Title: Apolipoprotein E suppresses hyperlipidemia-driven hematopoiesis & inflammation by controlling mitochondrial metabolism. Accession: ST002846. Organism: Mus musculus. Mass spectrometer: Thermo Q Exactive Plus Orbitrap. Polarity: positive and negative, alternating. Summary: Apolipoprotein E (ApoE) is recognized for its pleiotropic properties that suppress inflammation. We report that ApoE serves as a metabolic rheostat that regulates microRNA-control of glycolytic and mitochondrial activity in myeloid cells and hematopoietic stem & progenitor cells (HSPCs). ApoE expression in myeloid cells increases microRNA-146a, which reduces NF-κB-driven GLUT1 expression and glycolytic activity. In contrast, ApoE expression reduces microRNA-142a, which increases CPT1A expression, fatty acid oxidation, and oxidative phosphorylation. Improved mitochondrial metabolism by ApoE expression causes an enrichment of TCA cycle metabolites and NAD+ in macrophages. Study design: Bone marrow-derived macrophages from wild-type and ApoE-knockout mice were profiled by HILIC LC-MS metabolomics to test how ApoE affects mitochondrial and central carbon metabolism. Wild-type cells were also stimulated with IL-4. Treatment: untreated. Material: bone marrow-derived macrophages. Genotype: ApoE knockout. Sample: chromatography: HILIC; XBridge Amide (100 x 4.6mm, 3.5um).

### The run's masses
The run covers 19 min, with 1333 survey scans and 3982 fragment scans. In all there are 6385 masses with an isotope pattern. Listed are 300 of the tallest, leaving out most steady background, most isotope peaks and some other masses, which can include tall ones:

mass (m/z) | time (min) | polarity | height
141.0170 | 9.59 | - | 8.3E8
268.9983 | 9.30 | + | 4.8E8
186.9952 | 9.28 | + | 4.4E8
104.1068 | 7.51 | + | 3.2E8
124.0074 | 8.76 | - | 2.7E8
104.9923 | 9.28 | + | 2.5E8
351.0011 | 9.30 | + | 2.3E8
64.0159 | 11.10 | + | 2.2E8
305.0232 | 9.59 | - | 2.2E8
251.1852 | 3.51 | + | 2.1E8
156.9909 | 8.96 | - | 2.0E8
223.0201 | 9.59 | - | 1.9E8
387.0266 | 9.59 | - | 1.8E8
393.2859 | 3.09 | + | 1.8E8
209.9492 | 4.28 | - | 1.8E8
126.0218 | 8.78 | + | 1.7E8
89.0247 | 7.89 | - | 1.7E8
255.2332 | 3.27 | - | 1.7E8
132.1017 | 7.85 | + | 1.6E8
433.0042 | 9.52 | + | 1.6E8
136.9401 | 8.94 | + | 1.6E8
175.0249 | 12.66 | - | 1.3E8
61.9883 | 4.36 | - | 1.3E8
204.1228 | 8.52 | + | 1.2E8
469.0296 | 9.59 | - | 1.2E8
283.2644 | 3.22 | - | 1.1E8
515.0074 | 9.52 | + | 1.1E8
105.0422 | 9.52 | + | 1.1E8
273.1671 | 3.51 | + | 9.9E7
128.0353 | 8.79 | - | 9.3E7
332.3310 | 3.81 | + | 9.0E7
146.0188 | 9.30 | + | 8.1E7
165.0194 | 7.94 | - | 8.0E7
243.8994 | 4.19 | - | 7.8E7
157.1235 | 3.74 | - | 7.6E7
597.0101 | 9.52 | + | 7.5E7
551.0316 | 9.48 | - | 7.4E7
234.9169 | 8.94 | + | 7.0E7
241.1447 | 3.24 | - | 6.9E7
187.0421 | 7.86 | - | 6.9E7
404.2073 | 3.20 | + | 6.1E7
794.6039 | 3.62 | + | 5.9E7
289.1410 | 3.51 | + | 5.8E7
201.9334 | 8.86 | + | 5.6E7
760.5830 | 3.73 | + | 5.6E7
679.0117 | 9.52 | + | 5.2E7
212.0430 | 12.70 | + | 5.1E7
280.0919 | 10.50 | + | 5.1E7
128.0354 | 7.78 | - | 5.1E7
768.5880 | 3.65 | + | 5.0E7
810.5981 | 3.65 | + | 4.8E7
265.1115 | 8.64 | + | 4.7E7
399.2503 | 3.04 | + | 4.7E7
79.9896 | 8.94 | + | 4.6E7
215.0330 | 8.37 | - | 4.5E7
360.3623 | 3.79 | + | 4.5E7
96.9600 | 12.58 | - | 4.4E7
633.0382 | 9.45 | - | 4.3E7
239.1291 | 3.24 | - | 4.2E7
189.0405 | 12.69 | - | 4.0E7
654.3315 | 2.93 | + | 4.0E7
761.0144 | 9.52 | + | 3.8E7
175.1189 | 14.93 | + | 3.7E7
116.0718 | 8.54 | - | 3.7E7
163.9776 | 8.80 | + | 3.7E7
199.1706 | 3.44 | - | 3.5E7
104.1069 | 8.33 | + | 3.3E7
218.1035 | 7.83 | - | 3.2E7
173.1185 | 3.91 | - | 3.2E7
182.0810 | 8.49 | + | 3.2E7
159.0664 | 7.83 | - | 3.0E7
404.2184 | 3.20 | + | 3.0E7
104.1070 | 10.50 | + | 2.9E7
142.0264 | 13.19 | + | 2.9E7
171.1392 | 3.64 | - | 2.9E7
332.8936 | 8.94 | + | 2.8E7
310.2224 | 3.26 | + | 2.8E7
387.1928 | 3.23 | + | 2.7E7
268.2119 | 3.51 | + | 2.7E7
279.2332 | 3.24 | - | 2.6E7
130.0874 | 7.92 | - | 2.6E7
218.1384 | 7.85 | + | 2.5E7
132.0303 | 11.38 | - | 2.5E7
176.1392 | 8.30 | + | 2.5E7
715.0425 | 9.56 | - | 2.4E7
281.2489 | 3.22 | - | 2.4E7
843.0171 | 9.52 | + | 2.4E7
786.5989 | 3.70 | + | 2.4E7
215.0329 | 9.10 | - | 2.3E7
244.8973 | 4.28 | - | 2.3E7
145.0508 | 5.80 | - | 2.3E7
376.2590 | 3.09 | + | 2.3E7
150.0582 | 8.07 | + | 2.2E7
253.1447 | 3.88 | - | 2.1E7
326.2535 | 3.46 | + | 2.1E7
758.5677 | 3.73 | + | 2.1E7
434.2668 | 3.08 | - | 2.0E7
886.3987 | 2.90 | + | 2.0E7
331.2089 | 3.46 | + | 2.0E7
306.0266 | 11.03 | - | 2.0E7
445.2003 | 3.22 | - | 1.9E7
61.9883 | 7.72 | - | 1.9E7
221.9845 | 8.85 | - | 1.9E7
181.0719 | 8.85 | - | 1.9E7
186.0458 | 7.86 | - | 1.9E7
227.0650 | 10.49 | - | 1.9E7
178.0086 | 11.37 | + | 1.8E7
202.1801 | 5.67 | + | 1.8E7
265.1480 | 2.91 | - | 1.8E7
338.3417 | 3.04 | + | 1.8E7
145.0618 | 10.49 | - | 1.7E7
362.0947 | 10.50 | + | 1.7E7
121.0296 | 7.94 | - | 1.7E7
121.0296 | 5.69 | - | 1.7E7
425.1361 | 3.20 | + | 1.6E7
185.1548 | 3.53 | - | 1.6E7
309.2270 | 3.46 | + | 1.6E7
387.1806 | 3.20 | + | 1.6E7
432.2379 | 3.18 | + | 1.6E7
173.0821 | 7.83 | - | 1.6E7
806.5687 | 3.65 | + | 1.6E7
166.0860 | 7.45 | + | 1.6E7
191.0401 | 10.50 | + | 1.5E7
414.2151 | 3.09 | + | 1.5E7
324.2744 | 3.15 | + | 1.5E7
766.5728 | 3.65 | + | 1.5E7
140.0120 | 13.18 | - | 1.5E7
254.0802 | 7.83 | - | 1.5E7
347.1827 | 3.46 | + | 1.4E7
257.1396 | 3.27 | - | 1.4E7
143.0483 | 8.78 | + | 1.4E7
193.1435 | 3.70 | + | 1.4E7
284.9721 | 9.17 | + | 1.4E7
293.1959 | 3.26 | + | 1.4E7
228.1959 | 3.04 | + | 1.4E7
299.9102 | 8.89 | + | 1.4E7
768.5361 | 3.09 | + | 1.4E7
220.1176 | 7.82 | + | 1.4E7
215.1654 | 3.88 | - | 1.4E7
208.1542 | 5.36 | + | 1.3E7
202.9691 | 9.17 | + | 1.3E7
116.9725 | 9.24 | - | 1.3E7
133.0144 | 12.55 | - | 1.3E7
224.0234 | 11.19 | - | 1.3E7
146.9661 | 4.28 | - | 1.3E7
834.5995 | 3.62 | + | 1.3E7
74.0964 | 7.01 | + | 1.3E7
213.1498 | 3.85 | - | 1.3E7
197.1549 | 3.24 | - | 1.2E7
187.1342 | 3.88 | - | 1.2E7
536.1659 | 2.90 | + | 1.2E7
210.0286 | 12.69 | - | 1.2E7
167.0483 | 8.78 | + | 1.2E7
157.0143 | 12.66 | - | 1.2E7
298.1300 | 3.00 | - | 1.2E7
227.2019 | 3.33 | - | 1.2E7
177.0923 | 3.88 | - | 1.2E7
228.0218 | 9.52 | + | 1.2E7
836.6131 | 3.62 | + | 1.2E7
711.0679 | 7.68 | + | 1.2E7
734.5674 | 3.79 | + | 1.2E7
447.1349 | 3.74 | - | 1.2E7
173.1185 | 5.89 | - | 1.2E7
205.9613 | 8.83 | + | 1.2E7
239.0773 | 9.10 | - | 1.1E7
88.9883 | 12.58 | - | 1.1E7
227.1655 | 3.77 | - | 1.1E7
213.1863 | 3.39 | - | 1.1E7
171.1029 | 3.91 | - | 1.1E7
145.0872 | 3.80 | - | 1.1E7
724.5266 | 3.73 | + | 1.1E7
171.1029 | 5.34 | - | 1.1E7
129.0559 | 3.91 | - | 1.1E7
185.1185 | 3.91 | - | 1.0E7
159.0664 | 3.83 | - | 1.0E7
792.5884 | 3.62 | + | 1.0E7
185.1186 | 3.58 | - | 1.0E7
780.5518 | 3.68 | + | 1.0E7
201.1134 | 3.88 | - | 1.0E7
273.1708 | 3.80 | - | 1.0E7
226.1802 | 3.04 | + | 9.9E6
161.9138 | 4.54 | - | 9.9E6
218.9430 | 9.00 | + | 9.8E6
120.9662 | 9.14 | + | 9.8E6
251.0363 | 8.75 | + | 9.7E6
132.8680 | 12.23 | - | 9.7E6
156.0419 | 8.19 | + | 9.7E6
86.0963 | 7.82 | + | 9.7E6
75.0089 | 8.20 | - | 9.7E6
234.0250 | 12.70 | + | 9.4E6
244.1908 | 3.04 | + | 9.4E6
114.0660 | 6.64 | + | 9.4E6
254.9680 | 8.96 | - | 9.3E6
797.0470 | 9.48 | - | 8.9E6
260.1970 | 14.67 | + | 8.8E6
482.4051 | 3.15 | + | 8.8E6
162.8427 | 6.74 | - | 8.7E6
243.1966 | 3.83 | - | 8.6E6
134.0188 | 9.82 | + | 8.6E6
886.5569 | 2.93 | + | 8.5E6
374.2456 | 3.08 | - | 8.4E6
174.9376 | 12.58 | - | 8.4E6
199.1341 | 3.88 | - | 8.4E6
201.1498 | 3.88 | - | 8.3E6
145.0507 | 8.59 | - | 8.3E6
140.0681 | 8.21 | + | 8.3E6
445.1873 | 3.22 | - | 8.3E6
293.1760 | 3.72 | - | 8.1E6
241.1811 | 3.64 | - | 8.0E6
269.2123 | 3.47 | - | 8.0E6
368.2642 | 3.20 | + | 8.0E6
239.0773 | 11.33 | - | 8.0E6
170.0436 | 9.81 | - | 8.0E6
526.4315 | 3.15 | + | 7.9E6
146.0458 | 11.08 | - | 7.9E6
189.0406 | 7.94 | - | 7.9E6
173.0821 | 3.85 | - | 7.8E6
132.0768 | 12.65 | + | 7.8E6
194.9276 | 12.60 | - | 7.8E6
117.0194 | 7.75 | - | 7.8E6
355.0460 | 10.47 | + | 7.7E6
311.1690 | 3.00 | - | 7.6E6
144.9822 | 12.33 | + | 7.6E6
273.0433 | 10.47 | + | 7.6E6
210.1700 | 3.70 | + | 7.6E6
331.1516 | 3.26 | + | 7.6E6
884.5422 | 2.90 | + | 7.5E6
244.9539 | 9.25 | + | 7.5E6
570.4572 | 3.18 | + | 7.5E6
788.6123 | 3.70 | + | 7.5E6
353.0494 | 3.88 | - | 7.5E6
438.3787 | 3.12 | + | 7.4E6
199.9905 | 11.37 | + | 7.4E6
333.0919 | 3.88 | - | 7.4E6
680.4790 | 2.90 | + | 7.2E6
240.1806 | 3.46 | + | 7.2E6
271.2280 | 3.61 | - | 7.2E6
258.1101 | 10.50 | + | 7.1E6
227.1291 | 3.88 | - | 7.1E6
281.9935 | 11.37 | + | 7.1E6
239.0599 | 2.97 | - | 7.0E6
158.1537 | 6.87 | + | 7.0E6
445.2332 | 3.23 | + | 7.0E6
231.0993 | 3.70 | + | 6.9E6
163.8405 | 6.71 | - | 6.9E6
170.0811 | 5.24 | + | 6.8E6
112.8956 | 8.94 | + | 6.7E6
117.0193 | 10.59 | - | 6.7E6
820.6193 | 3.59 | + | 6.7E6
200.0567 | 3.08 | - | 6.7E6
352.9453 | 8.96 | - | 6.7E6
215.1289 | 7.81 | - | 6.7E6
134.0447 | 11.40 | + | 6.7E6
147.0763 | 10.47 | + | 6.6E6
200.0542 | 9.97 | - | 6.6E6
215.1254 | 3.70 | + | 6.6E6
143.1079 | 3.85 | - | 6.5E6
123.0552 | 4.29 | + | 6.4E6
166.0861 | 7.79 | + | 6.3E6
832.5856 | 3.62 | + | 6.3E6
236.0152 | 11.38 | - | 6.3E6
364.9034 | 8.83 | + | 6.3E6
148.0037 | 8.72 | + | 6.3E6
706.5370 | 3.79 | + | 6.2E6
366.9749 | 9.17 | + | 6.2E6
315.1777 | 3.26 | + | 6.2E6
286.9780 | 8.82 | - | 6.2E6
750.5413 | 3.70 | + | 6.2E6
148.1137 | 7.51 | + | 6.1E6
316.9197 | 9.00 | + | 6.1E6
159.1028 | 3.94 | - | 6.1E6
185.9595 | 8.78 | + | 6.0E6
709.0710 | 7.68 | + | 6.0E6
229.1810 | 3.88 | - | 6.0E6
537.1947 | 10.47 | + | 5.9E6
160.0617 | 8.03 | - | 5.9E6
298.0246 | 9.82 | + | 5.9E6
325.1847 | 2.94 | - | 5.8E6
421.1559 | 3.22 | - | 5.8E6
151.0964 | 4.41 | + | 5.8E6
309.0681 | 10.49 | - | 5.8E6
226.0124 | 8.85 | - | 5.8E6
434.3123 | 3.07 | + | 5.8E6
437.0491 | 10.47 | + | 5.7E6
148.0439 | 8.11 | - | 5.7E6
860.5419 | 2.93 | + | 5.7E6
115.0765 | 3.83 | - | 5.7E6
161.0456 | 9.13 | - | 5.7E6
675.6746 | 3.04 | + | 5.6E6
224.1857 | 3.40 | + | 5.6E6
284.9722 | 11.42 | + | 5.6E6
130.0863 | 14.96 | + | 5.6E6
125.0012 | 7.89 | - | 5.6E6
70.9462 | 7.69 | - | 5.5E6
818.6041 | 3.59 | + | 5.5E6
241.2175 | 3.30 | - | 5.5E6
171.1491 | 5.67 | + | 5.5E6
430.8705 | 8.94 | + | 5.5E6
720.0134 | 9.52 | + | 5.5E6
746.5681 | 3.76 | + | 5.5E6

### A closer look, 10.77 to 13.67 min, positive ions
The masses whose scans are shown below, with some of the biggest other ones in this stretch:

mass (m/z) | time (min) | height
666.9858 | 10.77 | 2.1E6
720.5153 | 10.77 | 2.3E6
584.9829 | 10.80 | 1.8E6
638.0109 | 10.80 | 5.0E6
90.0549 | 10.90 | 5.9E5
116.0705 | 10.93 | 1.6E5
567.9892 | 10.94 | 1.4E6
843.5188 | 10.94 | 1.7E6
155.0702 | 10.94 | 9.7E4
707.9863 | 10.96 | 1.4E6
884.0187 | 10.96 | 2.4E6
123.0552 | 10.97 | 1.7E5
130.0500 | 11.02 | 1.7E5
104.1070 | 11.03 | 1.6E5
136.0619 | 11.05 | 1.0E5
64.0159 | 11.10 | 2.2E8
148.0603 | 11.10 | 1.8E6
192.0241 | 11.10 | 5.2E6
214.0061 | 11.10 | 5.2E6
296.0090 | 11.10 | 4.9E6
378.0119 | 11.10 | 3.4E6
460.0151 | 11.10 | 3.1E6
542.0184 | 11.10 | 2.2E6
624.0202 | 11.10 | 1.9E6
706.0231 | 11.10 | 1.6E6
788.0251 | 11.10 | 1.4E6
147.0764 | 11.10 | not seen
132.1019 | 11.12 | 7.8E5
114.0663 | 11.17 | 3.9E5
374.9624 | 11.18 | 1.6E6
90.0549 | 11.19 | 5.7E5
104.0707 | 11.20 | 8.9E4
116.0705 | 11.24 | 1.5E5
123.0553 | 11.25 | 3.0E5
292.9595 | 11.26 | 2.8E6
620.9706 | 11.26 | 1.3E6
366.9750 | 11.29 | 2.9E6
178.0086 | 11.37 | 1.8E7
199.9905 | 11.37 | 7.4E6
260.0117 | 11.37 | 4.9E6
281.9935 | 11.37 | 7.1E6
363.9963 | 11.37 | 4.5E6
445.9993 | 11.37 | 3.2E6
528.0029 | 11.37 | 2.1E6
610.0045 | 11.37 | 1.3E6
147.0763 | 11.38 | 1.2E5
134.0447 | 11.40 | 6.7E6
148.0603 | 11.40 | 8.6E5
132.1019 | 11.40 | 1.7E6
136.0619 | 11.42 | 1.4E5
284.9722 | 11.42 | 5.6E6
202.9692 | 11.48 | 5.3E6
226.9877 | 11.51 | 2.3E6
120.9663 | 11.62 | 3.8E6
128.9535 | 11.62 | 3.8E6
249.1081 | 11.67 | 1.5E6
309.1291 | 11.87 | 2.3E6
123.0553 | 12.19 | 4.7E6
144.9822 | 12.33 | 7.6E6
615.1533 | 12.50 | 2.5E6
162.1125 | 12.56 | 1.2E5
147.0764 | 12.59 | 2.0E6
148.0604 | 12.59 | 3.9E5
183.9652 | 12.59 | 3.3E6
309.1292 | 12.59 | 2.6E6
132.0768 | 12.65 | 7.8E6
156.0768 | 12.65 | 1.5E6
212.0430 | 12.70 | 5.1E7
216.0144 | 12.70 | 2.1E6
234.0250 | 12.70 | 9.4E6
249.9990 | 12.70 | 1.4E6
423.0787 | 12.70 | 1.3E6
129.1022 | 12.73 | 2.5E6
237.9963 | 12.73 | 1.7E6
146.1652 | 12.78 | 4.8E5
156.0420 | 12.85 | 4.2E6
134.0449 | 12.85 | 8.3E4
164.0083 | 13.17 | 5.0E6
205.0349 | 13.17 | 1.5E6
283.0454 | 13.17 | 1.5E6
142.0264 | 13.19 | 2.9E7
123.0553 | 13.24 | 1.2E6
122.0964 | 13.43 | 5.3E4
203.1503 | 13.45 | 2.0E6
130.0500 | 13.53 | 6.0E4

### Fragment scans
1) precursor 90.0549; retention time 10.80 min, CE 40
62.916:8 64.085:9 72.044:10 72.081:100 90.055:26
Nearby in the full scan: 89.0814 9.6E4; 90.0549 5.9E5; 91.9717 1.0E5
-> Best ion formula, uncertain: C3H8NO2+. Much of the strong signal is not assigned to this ion.

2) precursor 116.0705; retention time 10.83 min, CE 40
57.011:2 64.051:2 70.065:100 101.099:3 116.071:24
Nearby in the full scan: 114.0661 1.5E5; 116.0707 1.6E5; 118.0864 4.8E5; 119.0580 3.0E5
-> Likely formula C5H9NO2 ([M+H]+, ion C5H10NO2+). Likely class: Carboxylic acids and derivatives.
Candidates for C5H9NO2 [M+H]+, with the chance of each: 0.36 Proline, O=C(O)C1CCCN1; 0.04 Allylglycine, C=CCC(N)C(=O)O; 0.60 other
Fragment ions: 70.065 C4H8N+ (loss of CH2O2); 116.071 C5H10NO2+ precursor

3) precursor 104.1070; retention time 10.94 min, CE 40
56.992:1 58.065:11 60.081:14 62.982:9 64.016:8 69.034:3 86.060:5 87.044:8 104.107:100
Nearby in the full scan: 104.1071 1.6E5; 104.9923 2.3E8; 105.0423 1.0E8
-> Tentatively Choline, C[N+](C)(C)CCO or a related isomer (C5H14NO, [M]+).

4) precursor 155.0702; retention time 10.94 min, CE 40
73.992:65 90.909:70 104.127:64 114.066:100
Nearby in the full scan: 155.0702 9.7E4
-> Best ion formula, uncertain: C8H11O3+. Much of the strong signal is not assigned to this ion.

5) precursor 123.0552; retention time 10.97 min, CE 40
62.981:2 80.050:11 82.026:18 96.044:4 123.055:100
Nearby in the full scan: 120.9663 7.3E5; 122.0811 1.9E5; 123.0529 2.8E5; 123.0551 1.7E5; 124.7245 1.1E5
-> Ion formula C6H7N2O+; adduct and structure open.

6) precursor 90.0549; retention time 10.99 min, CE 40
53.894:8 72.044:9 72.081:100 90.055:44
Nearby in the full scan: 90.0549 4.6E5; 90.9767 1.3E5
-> Best ion formula, uncertain: C3H8NO2+. Much of the strong signal is not assigned to this ion.

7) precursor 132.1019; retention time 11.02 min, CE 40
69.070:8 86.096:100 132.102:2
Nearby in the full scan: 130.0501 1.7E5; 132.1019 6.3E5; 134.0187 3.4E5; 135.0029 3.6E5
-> Tentatively Isoleucine, CCC(C)C(N)C(=O)O or a related isomer (C6H13NO2, [M+H]+). Likely class: Carboxylic acids and derivatives.
Candidates for C6H13NO2 [M+H]+, with the chance of each: 0.26 Isoleucine, CCC(C)C(N)C(=O)O; 0.09 Leucine, CC(C)CC(N)C(=O)O; 0.03 Norleucine, CCCCC(N)C(=O)O; 0.62 other
Fragment ions: 69.070 C5H9+ (loss of CH5NO2); 86.096 C5H12N+ (loss of CH2O2); 132.102 C6H14NO2+ precursor

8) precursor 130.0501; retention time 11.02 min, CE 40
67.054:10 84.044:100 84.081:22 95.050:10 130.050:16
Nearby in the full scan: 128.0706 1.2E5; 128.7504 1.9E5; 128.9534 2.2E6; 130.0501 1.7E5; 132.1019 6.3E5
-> Likely formula C5H7NO3 ([M+H]+, ion C5H8NO3+).
Candidates for C5H7NO3 [M+H]+, with the chance of each: 0.13 Pyroglutamic acid, O=C1CCC(C(=O)O)N1; 0.87 other
Fragment ions: 84.044 C4H6NO+ (loss of CH2O2); 130.050 C5H8NO3+ precursor

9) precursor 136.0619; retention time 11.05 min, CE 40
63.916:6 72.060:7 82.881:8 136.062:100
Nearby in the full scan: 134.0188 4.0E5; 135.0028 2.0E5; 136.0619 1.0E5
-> Best ion formula, uncertain: C5H6N5+.

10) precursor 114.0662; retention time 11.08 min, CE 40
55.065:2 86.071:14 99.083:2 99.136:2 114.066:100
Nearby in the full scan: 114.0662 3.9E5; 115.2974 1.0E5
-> Likely formula C4H7N3O ([M+H]+, ion C4H8N3O+).
Candidates for C4H7N3O [M+H]+, with the chance of each: 0.30 Creatinine, CN1CC(=O)NC1=N; 0.70 other
Fragment ions: 86.071 C3H8N3+ (loss of CO); 114.066 C4H8N3O+ precursor

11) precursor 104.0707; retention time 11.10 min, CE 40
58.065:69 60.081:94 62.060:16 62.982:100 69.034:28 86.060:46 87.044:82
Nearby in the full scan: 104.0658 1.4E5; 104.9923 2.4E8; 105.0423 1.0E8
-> Likely formula C4H9NO2 ([M+H]+, ion C4H10NO2+). This scan alone may not settle the call.
Candidates for C4H9NO2 [M+H]+, with the chance of each: 0.35 gamma-Aminobutyric acid, NCCCC(=O)O; 0.03 2-aminobutyric acid, CCC(N)C(=O)O; 0.62 other
Fragment ions: 58.065 C3H8N+ (loss of CH2O2); 60.081 C3H10N+ (loss of CO2); 62.060 C2H8NO+ (loss of C2H2O); 69.034 C4H5O+ (loss of H2O + NH3); 86.060 C4H8NO+ (loss of H2O); 87.044 C4H7O2+ (loss of NH3)

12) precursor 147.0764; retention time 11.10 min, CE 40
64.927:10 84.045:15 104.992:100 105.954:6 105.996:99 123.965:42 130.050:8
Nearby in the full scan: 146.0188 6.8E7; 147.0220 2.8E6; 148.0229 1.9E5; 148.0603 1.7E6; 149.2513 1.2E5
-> Ion formula C5H11N2O3+; adduct and structure open. Much of the strong signal is not assigned to this ion.

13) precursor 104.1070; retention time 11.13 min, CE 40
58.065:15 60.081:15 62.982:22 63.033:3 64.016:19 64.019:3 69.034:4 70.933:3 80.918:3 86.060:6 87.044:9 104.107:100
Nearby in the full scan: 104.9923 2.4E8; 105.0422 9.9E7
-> Ion formula C5H14NO+; adduct and structure open.

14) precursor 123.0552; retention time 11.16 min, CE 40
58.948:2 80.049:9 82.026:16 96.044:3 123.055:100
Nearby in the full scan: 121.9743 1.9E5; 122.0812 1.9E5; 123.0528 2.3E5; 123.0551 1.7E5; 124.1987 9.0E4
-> Ion formula C6H7N2O+; adduct and structure open.

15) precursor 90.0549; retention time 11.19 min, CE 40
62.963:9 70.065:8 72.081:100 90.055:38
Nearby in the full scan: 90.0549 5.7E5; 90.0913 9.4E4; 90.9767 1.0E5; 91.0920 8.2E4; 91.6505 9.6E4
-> Best ion formula, uncertain: C3H8NO2+. Much of the strong signal is not assigned to this ion.

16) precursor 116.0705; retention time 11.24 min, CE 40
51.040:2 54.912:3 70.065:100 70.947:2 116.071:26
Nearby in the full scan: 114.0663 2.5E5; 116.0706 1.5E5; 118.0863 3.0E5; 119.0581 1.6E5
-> Likely formula C5H9NO2 ([M+H]+, ion C5H10NO2+). Likely class: Carboxylic acids and derivatives.
Candidates for C5H9NO2 [M+H]+, with the chance of each: 0.36 Proline, O=C(O)C1CCCN1; 0.64 other
Fragment ions: 70.065 C4H8N+ (loss of CH2O2); 116.071 C5H10NO2+ precursor

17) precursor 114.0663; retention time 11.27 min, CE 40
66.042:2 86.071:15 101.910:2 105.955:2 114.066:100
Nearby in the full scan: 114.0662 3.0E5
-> Likely formula C4H7N3O ([M+H]+, ion C4H8N3O+).
Candidates for C4H7N3O [M+H]+, with the chance of each: 0.17 Creatinine, CN1CC(=O)NC1=N; 0.83 other
Fragment ions: 86.071 C3H8N3+ (loss of CO); 114.066 C4H8N3O+ precursor

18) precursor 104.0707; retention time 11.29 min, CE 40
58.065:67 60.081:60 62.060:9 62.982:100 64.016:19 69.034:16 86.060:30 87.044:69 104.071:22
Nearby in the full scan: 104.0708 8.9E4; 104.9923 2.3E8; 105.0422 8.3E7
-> Likely formula C4H9NO2 ([M+H]+, ion C4H10NO2+). This scan alone may not settle the call. The spectrum may be mixed.
Candidates for C4H9NO2 [M+H]+, with the chance of each: 0.35 gamma-Aminobutyric acid, NCCCC(=O)O; 0.03 2-aminobutyric acid, CCC(N)C(=O)O; 0.62 other
Fragment ions: 58.065 C3H8N+ (loss of CH2O2); 60.081 C3H10N+ (loss of CO2); 62.060 C2H8NO+ (loss of C2H2O); 69.034 C4H5O+ (loss of H2O + NH3); 86.060 C4H8NO+ (loss of H2O); 87.044 C4H7O2+ (loss of NH3); 104.071 C4H10NO2+ precursor

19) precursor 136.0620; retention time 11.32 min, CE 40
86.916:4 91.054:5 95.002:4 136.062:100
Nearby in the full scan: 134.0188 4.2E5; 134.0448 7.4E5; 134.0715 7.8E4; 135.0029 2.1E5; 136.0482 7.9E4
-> Best ion formula, uncertain: C5H6N5+.

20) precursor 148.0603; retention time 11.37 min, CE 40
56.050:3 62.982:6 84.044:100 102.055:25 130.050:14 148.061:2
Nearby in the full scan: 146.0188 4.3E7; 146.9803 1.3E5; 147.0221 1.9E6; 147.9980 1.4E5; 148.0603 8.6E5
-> [M+H]+, C5H9NO4, NC(CCC(=O)O)C(=O)O, glutamic acid [level 2]. Class: Carboxylic acids and derivatives.
Fragment ions: 56.050 C3H6N+ (loss of C2H4O4); 84.044 C4H6NO+ (loss of CH2O2 + H2O); 102.055 C4H8NO2+ (loss of CH2O2); 130.050 C5H8NO3+ (loss of H2O); 148.061 C5H10NO4+ precursor

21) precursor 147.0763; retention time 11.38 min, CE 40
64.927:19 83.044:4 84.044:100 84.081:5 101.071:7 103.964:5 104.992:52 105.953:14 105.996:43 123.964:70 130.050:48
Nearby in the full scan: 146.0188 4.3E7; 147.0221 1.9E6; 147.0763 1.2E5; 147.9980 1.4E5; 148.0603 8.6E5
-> [M+H]+ of C5H10N2O3; best candidate, uncertain: Glutamine, NC(=O)CCC(N)C(=O)O. Much of the strong signal is not assigned to this ion. The spectrum may be mixed.

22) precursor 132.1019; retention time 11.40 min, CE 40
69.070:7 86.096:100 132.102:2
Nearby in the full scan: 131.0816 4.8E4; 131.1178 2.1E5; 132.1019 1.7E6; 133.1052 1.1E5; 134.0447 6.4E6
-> Tentatively Isoleucine, CCC(C)C(N)C(=O)O or a related isomer (C6H13NO2, [M+H]+). Likely class: Carboxylic acids and derivatives.
Candidates for C6H13NO2 [M+H]+, with the chance of each: 0.26 Isoleucine, CCC(C)C(N)C(=O)O; 0.09 Leucine, CC(C)CC(N)C(=O)O; 0.03 Norleucine, CCCCC(N)C(=O)O; 0.62 other
Fragment ions: 69.070 C5H9+ (loss of CH5NO2); 86.096 C5H12N+ (loss of CH2O2); 132.102 C6H14NO2+ precursor

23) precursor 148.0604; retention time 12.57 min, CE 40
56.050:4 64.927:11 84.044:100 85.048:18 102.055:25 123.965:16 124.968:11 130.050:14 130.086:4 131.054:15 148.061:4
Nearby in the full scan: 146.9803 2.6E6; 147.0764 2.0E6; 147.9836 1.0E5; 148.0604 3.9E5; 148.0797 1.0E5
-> Likely glutamic acid, NC(CCC(=O)O)C(=O)O or a close isomer (C5H9NO4, [M+H]+). Likely class: Carboxylic acids and derivatives.
Candidates for C5H9NO4 [M+H]+, with the chance of each: 0.46 glutamic acid, NC(CCC(=O)O)C(=O)O; 0.54 other
Fragment ions: 84.044 C4H6NO+ (loss of CH2O2 + H2O); 102.055 C4H8NO2+ (loss of CH2O2); 130.050 C5H8NO3+ (loss of H2O); 148.061 C5H10NO4+ precursor

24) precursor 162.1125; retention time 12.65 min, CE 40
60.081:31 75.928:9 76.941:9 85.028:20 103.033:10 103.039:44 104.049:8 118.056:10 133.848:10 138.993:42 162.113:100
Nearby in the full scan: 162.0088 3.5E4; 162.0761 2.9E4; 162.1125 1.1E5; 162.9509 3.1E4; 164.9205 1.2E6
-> Ion formula C7H16NO3+; adduct and structure open. This scan alone may not settle the call.

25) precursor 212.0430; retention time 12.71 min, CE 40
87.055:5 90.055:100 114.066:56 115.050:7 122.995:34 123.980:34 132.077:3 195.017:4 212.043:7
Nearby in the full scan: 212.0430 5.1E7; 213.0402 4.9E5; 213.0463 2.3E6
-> Neutral formula C4H10N3O5P ([M+H]+); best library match Phosphocreatine, SMILES CN(CC(=O)O)C(=N)NP(=O)(O)O. Compound class: Organic acids and derivatives > Carboxylic acids and derivatives.
Fragment ions: 87.055 C3H7N2O+ (loss of CH4NO4P); 90.055 C3H8NO2+ (loss of CH3N2O3P); 114.066 C4H8N3O+ (loss of H3PO4); 115.050 C4H7N2O2+ from *C(=N)N(C)CC(=O)O; 123.980 CH3NO4P+ (loss of C3H8N2O); 132.077 C4H10N3O2+ from *NC(=N)N(C)CC(=O)O; 195.017 C4H8N2O5P+ (loss of NH3); 212.043 C4H11N3O5P+ precursor

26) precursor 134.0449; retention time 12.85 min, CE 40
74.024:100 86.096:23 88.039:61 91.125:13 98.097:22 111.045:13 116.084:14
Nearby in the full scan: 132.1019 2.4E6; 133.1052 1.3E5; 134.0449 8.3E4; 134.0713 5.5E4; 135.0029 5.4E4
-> [M+H]+ of C4H7NO4; best candidate, uncertain: Aspartic acid, NC(CC(=O)O)C(=O)O. Likely class: Carboxylic acids and derivatives. This scan alone may not settle the call. The spectrum may be mixed.
Candidates for C4H7NO4 [M+H]+, with the chance of each: 0.59 Aspartic acid, NC(CC(=O)O)C(=O)O; 0.41 other
Fragment ions: 74.024 C2H4NO2+ (loss of C2H4O2); 88.039 C3H6NO2+ (loss of CH2O2)

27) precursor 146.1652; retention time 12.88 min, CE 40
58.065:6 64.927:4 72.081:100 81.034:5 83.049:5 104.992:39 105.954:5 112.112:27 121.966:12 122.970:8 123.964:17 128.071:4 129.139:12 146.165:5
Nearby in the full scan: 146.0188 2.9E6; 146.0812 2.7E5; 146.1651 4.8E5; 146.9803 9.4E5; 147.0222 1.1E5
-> Likely spermidine, NCCCCNCCCN or a close isomer (C7H19N3, [M+H]+). Likely class: Organonitrogen compounds. The spectrum may be mixed.
Candidates for C7H19N3 [M+H]+, with the chance of each: 0.45 spermidine, NCCCCNCCCN; 0.55 other
Fragment ions: 58.065 C3H8N+ (loss of C4H12N2); 72.081 C4H10N+ (loss of C3H10N2); 129.139 C7H17N2+ (loss of NH3); 146.165 C7H20N3+ precursor

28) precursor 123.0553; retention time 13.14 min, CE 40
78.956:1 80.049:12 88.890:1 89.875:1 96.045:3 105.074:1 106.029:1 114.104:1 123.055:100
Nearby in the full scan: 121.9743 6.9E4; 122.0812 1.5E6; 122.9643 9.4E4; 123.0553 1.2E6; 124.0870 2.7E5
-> Tentatively Nicotinamide, NC(=O)c1cccnc1 or a related isomer (C6H6N2O, [M+H]+). Likely class: Pyridines and derivatives.
Candidates for C6H6N2O [M+H]+, with the chance of each: 0.45 Nicotinamide, NC(=O)c1cccnc1; 0.55 other
Fragment ions: 80.049 C5H6N+ (loss of HNCO); 96.045 C5H6NO+ (loss of HCN); 106.029 C6H4NO+ (loss of NH3); 123.055 C6H7N2O+ precursor

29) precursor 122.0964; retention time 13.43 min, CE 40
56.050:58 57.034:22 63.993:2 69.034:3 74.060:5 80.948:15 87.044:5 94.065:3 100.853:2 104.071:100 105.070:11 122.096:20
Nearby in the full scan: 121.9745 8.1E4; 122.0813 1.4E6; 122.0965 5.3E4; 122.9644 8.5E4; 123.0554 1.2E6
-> Ion formula C8H12N+; adduct and structure open. The spectrum may be mixed.

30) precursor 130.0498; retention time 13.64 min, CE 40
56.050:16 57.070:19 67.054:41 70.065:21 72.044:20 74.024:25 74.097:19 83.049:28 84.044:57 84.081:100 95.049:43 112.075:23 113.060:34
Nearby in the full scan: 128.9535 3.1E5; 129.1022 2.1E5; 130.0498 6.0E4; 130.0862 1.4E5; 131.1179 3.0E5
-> Best ion formula, uncertain: C5H8NO3+. This scan alone may not settle the call. The spectrum may be mixed.

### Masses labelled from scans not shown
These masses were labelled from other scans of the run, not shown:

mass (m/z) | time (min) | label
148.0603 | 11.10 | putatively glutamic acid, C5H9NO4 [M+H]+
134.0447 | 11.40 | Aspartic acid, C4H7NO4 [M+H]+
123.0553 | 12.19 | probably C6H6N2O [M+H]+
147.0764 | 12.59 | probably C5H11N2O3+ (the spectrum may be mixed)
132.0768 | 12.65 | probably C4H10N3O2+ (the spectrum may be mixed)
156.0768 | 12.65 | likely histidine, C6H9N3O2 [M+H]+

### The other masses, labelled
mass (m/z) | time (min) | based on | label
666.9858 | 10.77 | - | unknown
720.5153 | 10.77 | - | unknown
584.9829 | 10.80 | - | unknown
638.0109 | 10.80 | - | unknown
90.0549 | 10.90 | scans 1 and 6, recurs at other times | tentatively C3H8NO2+ (the spectrum may be mixed) (perhaps background, or a peak's tail)
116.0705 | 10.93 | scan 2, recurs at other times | probably C5H9NO2 [M+H]+ (perhaps background, or a peak's tail)
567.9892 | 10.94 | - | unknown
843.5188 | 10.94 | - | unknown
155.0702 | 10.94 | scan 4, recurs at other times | tentatively C8H11O3+ (the spectrum may be mixed) (perhaps background, or a peak's tail)
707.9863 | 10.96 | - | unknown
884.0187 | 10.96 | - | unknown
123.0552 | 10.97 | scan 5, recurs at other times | probably C6H7N2O+ (perhaps background, or a peak's tail)
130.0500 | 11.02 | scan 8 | probably C5H7NO3 [M+H]+
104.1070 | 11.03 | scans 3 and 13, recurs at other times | tentatively Choline or an isomer, C5H14NO [M]+ (perhaps background, or a peak's tail)
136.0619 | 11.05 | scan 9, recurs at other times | tentatively C5H6N5+ (perhaps background, or a peak's tail)
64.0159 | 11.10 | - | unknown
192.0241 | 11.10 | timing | probably [M+2Na-H]+ of the molecule that gives 148.0603 (putatively glutamic acid)
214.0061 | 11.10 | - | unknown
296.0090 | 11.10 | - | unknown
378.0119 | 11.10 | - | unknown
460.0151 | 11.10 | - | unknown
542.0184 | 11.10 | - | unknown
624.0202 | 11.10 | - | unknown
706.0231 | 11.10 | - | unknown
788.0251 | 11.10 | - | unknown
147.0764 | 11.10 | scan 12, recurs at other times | probably C5H11N2O3+ (the spectrum may be mixed) (not in the survey scan, so doubtful) (perhaps background, or a peak's tail)
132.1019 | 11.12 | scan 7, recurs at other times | tentatively Isoleucine or an isomer, C6H13NO2 [M+H]+ (perhaps background, or a peak's tail)
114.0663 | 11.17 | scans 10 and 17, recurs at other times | probably C4H7N3O [M+H]+ (perhaps background, or a peak's tail)
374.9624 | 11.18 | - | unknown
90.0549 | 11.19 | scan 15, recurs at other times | tentatively C3H8NO2+ (the spectrum may be mixed) (perhaps background, or a peak's tail)
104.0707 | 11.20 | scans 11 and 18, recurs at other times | probably C4H9NO2 [M+H]+ (perhaps background, or a peak's tail)
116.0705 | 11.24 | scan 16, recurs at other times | probably C5H9NO2 [M+H]+ (perhaps background, or a peak's tail)
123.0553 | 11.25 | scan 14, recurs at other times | probably C6H7N2O+ (perhaps background, or a peak's tail)
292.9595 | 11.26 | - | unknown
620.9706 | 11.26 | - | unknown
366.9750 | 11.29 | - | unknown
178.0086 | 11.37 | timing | probably [M+2Na-H]+ of the molecule that gives 134.0447 (Aspartic acid)
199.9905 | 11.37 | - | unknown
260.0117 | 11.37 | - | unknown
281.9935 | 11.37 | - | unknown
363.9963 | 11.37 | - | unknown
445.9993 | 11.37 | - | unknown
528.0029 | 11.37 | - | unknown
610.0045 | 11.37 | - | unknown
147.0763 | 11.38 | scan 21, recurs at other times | tentatively Glutamine, C5H10N2O3 [M+H]+ (the spectrum may be mixed) (perhaps background, or a peak's tail)
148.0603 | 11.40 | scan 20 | putatively glutamic acid, C5H9NO4 [M+H]+
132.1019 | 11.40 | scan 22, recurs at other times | tentatively Isoleucine or an isomer, C6H13NO2 [M+H]+ (perhaps background, or a peak's tail)
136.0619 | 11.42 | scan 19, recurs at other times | tentatively C5H6N5+ (perhaps background, or a peak's tail)
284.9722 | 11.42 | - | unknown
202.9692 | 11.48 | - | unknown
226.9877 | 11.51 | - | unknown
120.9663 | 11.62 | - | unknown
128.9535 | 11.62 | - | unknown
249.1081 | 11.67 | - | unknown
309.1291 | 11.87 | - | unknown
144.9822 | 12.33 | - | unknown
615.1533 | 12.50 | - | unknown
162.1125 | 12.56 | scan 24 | probably C7H16NO3+
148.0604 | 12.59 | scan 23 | likely glutamic acid or an isomer, C5H9NO4 [M+H]+
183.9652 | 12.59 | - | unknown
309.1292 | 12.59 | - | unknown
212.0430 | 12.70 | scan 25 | putatively Phosphocreatine, C4H10N3O5P [M+H]+
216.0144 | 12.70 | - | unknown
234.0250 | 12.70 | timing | probably [M+Na]+ of the molecule that gives 212.0430 (putatively Phosphocreatine)
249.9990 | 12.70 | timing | probably [M+K]+ of the molecule that gives 212.0430 (putatively Phosphocreatine)
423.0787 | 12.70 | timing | probably [2M+H]+ of the molecule that gives 212.0430 (putatively Phosphocreatine)
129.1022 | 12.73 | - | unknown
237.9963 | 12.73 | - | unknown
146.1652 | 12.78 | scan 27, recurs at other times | likely spermidine or an isomer, C7H19N3 [M+H]+ (the spectrum may be mixed) (perhaps background, or a peak's tail)
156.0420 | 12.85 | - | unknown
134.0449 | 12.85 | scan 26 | tentatively Aspartic acid, C4H7NO4 [M+H]+ (the spectrum may be mixed)
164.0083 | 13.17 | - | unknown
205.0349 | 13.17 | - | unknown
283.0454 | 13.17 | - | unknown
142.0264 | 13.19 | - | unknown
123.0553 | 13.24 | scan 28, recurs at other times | tentatively Nicotinamide or an isomer, C6H6N2O [M+H]+ (perhaps background, or a peak's tail)
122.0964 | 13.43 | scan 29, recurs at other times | probably C8H12N+ (the spectrum may be mixed) (perhaps background, or a peak's tail)
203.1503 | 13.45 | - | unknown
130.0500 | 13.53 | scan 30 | tentatively C5H8NO3+ (the spectrum may be mixed)

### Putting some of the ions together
- At 11.10 min, 2 masses probably come from one molecule, putatively glutamic acid (C5H9NO4): 148.0603 [M+H]+ and 192.0241 [M+2Na-H]+.
- At 11.40 min, 2 masses probably come from one molecule, Aspartic acid (C4H7NO4): 134.0447 [M+H]+ and 178.0086 [M+2Na-H]+.
- At 12.70 min, 4 masses probably come from one molecule, putatively Phosphocreatine (C4H10N3O5P): 212.0430 [M+H]+, 234.0250 [M+Na]+, 249.9990 [M+K]+ and 423.0787 [2M+H]+.